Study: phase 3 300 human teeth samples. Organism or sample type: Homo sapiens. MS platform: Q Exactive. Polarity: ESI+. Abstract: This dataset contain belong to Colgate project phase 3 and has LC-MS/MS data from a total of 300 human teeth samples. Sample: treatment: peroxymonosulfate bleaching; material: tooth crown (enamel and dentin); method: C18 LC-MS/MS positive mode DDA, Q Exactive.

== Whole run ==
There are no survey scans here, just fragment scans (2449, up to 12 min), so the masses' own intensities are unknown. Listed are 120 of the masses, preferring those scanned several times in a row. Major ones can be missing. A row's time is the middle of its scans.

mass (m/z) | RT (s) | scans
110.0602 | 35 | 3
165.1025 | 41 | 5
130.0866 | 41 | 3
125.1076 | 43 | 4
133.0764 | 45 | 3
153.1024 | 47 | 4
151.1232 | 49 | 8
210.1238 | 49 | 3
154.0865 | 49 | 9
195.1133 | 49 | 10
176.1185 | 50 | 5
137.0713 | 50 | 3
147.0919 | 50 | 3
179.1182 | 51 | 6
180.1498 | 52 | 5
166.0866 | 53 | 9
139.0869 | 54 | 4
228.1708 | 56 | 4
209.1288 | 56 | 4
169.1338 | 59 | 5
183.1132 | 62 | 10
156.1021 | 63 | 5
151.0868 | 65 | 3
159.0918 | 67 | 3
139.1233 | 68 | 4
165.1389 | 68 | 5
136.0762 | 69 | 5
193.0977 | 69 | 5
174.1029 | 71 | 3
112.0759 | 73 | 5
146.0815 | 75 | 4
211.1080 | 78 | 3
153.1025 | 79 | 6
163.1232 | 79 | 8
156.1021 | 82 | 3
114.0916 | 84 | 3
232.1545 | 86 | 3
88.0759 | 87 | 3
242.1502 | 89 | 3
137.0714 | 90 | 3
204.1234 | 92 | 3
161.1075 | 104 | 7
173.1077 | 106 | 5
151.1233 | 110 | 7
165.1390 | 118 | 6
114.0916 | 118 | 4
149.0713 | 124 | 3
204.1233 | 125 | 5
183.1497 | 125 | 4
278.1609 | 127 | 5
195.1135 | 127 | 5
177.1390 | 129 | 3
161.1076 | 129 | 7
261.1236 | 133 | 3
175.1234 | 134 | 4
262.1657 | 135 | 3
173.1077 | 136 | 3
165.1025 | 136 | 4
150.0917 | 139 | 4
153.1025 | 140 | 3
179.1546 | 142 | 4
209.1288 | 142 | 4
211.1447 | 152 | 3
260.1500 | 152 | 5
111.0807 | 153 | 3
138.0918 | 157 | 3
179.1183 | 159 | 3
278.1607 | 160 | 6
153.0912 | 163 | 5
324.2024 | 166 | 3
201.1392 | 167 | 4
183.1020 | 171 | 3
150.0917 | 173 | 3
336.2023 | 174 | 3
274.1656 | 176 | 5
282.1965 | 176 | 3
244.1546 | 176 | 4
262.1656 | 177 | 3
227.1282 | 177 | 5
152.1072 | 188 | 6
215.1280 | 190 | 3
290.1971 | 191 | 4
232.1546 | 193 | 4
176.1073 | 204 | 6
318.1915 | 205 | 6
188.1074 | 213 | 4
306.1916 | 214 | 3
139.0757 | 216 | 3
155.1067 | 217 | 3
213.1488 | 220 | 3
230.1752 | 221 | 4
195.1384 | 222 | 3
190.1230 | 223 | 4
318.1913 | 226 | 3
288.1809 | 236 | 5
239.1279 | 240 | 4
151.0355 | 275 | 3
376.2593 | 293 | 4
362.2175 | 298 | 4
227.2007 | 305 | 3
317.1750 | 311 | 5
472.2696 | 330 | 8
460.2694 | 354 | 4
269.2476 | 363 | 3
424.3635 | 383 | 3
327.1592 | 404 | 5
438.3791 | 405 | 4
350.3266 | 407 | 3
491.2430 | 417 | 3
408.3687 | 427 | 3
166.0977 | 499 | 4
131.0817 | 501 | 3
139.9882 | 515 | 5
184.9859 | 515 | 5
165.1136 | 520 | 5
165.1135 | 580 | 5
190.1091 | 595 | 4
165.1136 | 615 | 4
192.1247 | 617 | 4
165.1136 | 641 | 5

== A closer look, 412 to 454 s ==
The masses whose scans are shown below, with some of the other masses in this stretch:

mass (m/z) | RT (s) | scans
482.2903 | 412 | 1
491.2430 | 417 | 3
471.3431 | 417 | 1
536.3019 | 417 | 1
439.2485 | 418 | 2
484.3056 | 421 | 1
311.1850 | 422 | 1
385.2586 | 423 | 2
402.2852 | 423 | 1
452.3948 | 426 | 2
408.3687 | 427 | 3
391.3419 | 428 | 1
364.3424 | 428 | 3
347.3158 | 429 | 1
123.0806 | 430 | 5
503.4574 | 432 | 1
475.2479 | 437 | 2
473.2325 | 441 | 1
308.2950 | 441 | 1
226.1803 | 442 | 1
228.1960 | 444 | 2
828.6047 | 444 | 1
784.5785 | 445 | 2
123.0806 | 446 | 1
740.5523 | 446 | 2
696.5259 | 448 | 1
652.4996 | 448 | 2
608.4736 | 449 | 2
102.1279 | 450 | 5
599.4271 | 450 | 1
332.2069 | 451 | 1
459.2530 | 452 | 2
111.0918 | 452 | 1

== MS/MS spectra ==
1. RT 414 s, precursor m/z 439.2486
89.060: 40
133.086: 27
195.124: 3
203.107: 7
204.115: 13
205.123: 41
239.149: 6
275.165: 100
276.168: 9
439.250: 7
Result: Best ion formula, uncertain: C27H35O5+.
Assigned peaks: 203.107: C13H15O2+ | 204.115: C13H16O2+• | 205.123: C13H17O2+ | 275.165: C17H23O3+ | 439.250: C27H35O5+ precursor

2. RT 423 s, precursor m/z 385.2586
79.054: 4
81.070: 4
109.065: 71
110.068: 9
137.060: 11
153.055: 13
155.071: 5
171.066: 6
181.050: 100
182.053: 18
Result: Ion C21H37O6+, likely [M+H]+ of C21H36O6; structure open.
Possible structures for C21H36O6 [M+H]+ (probability): tributyl cyclohexane-1,2,3-tricarboxylate, CCCCOC(=O)C1CCCC(C(=O)OCCCC)C1C(=O)OCCCC 22% | tributyl cyclohexane-1,2,4-tricarboxylate, CCCCOC(=O)C1CCC(C(=O)OCCCC)C(C(=O)OCCCC)C1 15% | tris(2-methylpropyl) cyclohexane-1,2,3-tricarboxylate, CC(C)COC(=O)C1CCCC(C(=O)OCC(C)C)C1C(=O)OCC(C)C 9% | tributyl cyclohexane-1,3,5-tricarboxylate, CCCCOC(=O)C1CC(C(=O)OCCCC)CC(C(=O)OCCCC)C1 6% | tris(2-methylpropyl) cyclohexane-1,2,4-tricarboxylate, CC(C)COC(=O)C1CCC(C(=O)OCC(C)C)C(C(=O)OCC(C)C)C1 6% | something else 42%
Assigned peaks: 109.065: C7H9O+ | 137.060: C8H9O2+ | 153.055: C8H9O3+ | 155.071: C8H11O3+ | 171.066: C8H11O4+ | 181.050: C9H9O4+

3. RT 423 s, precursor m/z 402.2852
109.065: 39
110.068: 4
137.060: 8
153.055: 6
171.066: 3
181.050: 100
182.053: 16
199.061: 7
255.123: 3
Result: Elutes with scan 2, and the two masses fit one molecule, C21H36O6, as [M+H]+ there and [M+NH4]+ here. That would make the ion C21H40NO6+.
Possible structures for C21H36O6 [M+NH4]+ (probability): tributyl cyclohexane-1,2,4-tricarboxylate, CCCCOC(=O)C1CCC(C(=O)OCCCC)C(C(=O)OCCCC)C1 22% | tributyl cyclohexane-1,2,3-tricarboxylate, CCCCOC(=O)C1CCCC(C(=O)OCCCC)C1C(=O)OCCCC 13% | tributyl cyclohexane-1,3,5-tricarboxylate, CCCCOC(=O)C1CC(C(=O)OCCCC)CC(C(=O)OCCCC)C1 11% | tris(2-methylpropyl) cyclohexane-1,2,3-tricarboxylate, CC(C)COC(=O)C1CCCC(C(=O)OCC(C)C)C1C(=O)OCC(C)C 9% | tris(2-methylpropyl) cyclohexane-1,3,5-tricarboxylate, CC(C)COC(=O)C1CC(C(=O)OCC(C)C)CC(C(=O)OCC(C)C)C1 7% | something else 38%
Assigned peaks: 109.065: C7H9O+ | 137.060: C8H9O2+ | 153.055: C8H9O3+ | 181.050: C9H9O4+ | 199.061: C9H11O5+

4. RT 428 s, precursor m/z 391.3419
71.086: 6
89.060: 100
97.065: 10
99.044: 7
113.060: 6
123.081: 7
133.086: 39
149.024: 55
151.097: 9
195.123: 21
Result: Ion C22H47O5+, likely [M+H]+ of C22H46O5; structure open.
Possible structures for C22H46O5 [M+H]+ (probability): 2-[2-[2-(2-tetradecoxyethoxy)ethoxy]ethoxy]ethanol, CCCCCCCCCCCCCCOCCOCCOCCOCCO 49% | something else 51%
Assigned peaks: 71.086: C5H11+ | 97.065: C6H9O+ | 99.044: C5H7O2+ | 113.060: C6H9O2+ | 123.081: C8H11O+ | 151.097: C6H15O4+ | 195.123: C8H19O5+

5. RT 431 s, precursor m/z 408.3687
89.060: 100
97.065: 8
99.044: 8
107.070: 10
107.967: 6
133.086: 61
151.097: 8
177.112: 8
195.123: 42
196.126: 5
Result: Appears at about the same time as scan 4, and the two masses fit one molecule, C22H46O5, as [M+H]+ there and [M+NH4]+ here. Tentatively 2-[2-[2-(2-tetradecoxyethoxy)ethoxy]ethoxy]ethanol, CCCCCCCCCCCCCCOCCOCCOCCOCCO or a related isomer (C22H46O5, [M+NH4]+). Likely class: Organooxygen compounds.
Assigned peaks: 97.065: C6H9O+ | 99.044: C5H7O2+ | 107.070: C4H11O3+ | 151.097: C6H15O4+ | 195.123: C8H19O5+

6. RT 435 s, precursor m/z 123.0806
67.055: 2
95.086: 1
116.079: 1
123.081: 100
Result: Ion C8H11O+, likely [M+H]+ of C8H10O; structure open.
Possible structures for C8H10O [M+H]+ (probability): 2-cyclopent-2-en-1-ylprop-2-enal, C=C(C=O)C1C=CCC1 18% | 3-propa-1,2-dienoxycyclopentene, C=C=COC1C=CCC1 7% | 4-methylidenehepta-1,6-dien-3-one, C=CCC(=C)C(=O)C=C 7% | something else 68%
Assigned peaks: 67.055: C5H7+ (C3H4O lost) | 95.086: C7H11+ (CO lost) | 123.081: C8H11O+ precursor

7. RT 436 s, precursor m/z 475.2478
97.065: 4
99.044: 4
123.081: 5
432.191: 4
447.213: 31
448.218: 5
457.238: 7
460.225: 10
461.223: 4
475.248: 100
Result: Best ion formula, uncertain: C30H35O5+. Another ion of the same compound would help confirm this.

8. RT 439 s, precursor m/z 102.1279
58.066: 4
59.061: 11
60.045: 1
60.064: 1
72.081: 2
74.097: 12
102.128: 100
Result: Likely Triethylamine, CCN(CC)CC (C6H15N, [M+H]+). Likely class: Organonitrogen compounds.
Possible structures for C6H15N [M+H]+ (probability): Triethylamine, CCN(CC)CC 79% | something else 21%
Assigned peaks: 58.066: C3H8N+ (C3H8 lost) | 72.081: C4H10N+ (C2H6 lost) | 74.097: C4H12N+ (C2H4 lost) | 102.128: C6H16N+ precursor

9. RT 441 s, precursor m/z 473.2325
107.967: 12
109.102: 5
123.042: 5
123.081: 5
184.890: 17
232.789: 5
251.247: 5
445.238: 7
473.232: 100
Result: Best ion formula, uncertain: C30H33O5+. Another ion of the same compound would help confirm this.

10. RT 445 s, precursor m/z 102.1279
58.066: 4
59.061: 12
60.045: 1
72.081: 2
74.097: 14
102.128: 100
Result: Likely Triethylamine, CCN(CC)CC (C6H15N, [M+H]+).
Possible structures for C6H15N [M+H]+ (probability): Triethylamine, CCN(CC)CC 72% | something else 28%
Assigned peaks: 58.066: C3H8N+ (C3H8 lost) | 72.081: C4H10N+ (C2H6 lost) | 74.097: C4H12N+ (C2H4 lost) | 102.128: C6H16N+ precursor

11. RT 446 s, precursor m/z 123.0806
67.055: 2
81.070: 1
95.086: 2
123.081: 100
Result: Ion C8H11O+, likely [M+H]+ of C8H10O; structure open.
Possible structures for C8H10O [M+H]+ (probability): 4-Ethylphenol, CCc1ccc(O)cc1 7% | 2,6-Xylenol, Cc1cccc(C)c1O 6% | 2,4-dimethylphenol, Cc1ccc(O)c(C)c1 5% | 2-Ethylphenol, CCc1ccccc1O 5% | 3,4-Xylenol, Cc1ccc(O)cc1C 5% | something else 72%
Assigned peaks: 67.055: C5H7+ (C3H4O lost) | 81.070: C6H9+ (C2H2O lost) | 95.086: C7H11+ (CO lost) | 123.081: C8H11O+ precursor

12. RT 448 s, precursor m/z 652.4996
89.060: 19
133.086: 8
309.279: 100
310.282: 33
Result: Tentatively CCCCCCCCC=CCCCCCCCC(=O)OCCOCCOCCOCCOCCOCCOCCOCCO or a related isomer (C34H66O10, [M+NH4]+). Likely class: Fatty Acyls.
Assigned peaks: 309.279: C20H37O2+

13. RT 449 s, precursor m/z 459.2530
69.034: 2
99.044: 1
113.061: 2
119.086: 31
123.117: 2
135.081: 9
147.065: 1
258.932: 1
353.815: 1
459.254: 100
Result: Tentative formulas, best first: C30H35O4+ 0.71; C22H39N2O6S+ 0.09. Assuming C30H35O4+: assigned ions: 147.065 C6H11O4+, 135.081 C9H11O+, 123.117 C9H15+, 119.086 C9H11+, 113.061 C6H9O2+, 99.044 C5H7O2+, 69.034 C4H5O+. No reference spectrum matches.

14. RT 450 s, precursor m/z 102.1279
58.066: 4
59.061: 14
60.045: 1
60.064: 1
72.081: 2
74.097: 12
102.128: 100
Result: Composition C6H16N+; not identified further.
Assigned peaks: 58.066: C3H8N+ (C3H8 lost) | 72.081: C4H10N+ (C2H6 lost) | 74.097: C4H12N+ (C2H4 lost) | 102.128: C6H16N+ precursor

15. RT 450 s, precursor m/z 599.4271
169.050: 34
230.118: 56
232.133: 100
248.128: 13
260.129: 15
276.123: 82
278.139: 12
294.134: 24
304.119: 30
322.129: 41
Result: Fragments with one fitting formula: 169.050 C8H9O4+. No confident formula. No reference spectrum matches.

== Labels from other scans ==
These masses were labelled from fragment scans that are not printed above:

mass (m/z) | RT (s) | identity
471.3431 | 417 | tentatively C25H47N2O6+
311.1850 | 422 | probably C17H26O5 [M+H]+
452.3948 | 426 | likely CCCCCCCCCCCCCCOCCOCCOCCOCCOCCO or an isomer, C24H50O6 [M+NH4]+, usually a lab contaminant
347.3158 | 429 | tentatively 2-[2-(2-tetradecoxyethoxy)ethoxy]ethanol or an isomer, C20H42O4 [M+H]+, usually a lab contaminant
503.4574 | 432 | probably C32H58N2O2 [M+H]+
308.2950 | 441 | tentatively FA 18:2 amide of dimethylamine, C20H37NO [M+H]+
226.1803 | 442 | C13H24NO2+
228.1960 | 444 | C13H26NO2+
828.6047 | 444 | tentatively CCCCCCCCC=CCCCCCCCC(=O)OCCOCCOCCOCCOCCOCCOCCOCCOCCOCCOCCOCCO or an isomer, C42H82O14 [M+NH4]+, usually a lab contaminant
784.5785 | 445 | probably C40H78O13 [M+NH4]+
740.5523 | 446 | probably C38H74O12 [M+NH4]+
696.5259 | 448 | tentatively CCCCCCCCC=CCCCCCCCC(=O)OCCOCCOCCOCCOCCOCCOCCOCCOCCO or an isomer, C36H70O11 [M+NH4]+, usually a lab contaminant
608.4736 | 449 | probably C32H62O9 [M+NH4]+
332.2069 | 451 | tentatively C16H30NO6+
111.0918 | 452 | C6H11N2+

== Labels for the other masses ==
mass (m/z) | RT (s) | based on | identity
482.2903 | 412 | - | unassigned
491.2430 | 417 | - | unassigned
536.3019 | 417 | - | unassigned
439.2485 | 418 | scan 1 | tentatively C27H35O5+
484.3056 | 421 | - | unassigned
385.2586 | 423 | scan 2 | probably C21H36O6 [M+H]+
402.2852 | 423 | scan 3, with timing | probably [M+NH4]+ of the molecule that gives 385.2586 (C21H36O6)
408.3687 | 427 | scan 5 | tentatively 2-[2-[2-(2-tetradecoxyethoxy)ethoxy]ethoxy]ethanol or an isomer, C22H46O5 [M+NH4]+, usually a lab contaminant
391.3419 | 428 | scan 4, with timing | probably [M+H]+ of the molecule that gives 408.3687 (C22H46O5), usually a lab contaminant
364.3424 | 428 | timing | probably [M+NH4]+ of the molecule that gives 347.3158 (tentatively 2-[2-(2-tetradecoxyethoxy)ethoxy]ethanol or an isomer), usually a lab contaminant
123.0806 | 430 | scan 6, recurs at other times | probably C8H10O [M+H]+ (perhaps background, or a peak's tail)
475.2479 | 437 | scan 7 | tentatively C30H35O5+
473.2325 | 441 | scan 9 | tentatively C30H33O5+
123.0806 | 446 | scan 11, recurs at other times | probably C8H10O [M+H]+ (perhaps background, or a peak's tail)
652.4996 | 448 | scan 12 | tentatively CCCCCCCCC=CCCCCCCCC(=O)OCCOCCOCCOCCOCCOCCOCCOCCO or an isomer, C34H66O10 [M+NH4]+, usually a lab contaminant
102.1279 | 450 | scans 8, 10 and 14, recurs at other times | likely Triethylamine, C6H15N [M+H]+, usually a lab contaminant (perhaps background, or a peak's tail)
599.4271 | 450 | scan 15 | unassigned
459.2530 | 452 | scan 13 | unassigned

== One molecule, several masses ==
- At 423 s, 2 masses probably come from one molecule, C21H36O6: 385.2586 [M+H]+ and 402.2852 [M+NH4]+.
- At 427 s, 2 masses probably come from one molecule, tentatively 2-[2-[2-(2-tetradecoxyethoxy)ethoxy]ethoxy]ethanol or an isomer (C22H46O5), usually a lab contaminant: 408.3687 [M+NH4]+ and 391.3419 [M+H]+.
- At 429 s, 2 masses probably come from one molecule, tentatively 2-[2-(2-tetradecoxyethoxy)ethoxy]ethanol or an isomer (C20H42O4), usually a lab contaminant: 347.3158 [M+H]+ and 364.3424 [M+NH4]+.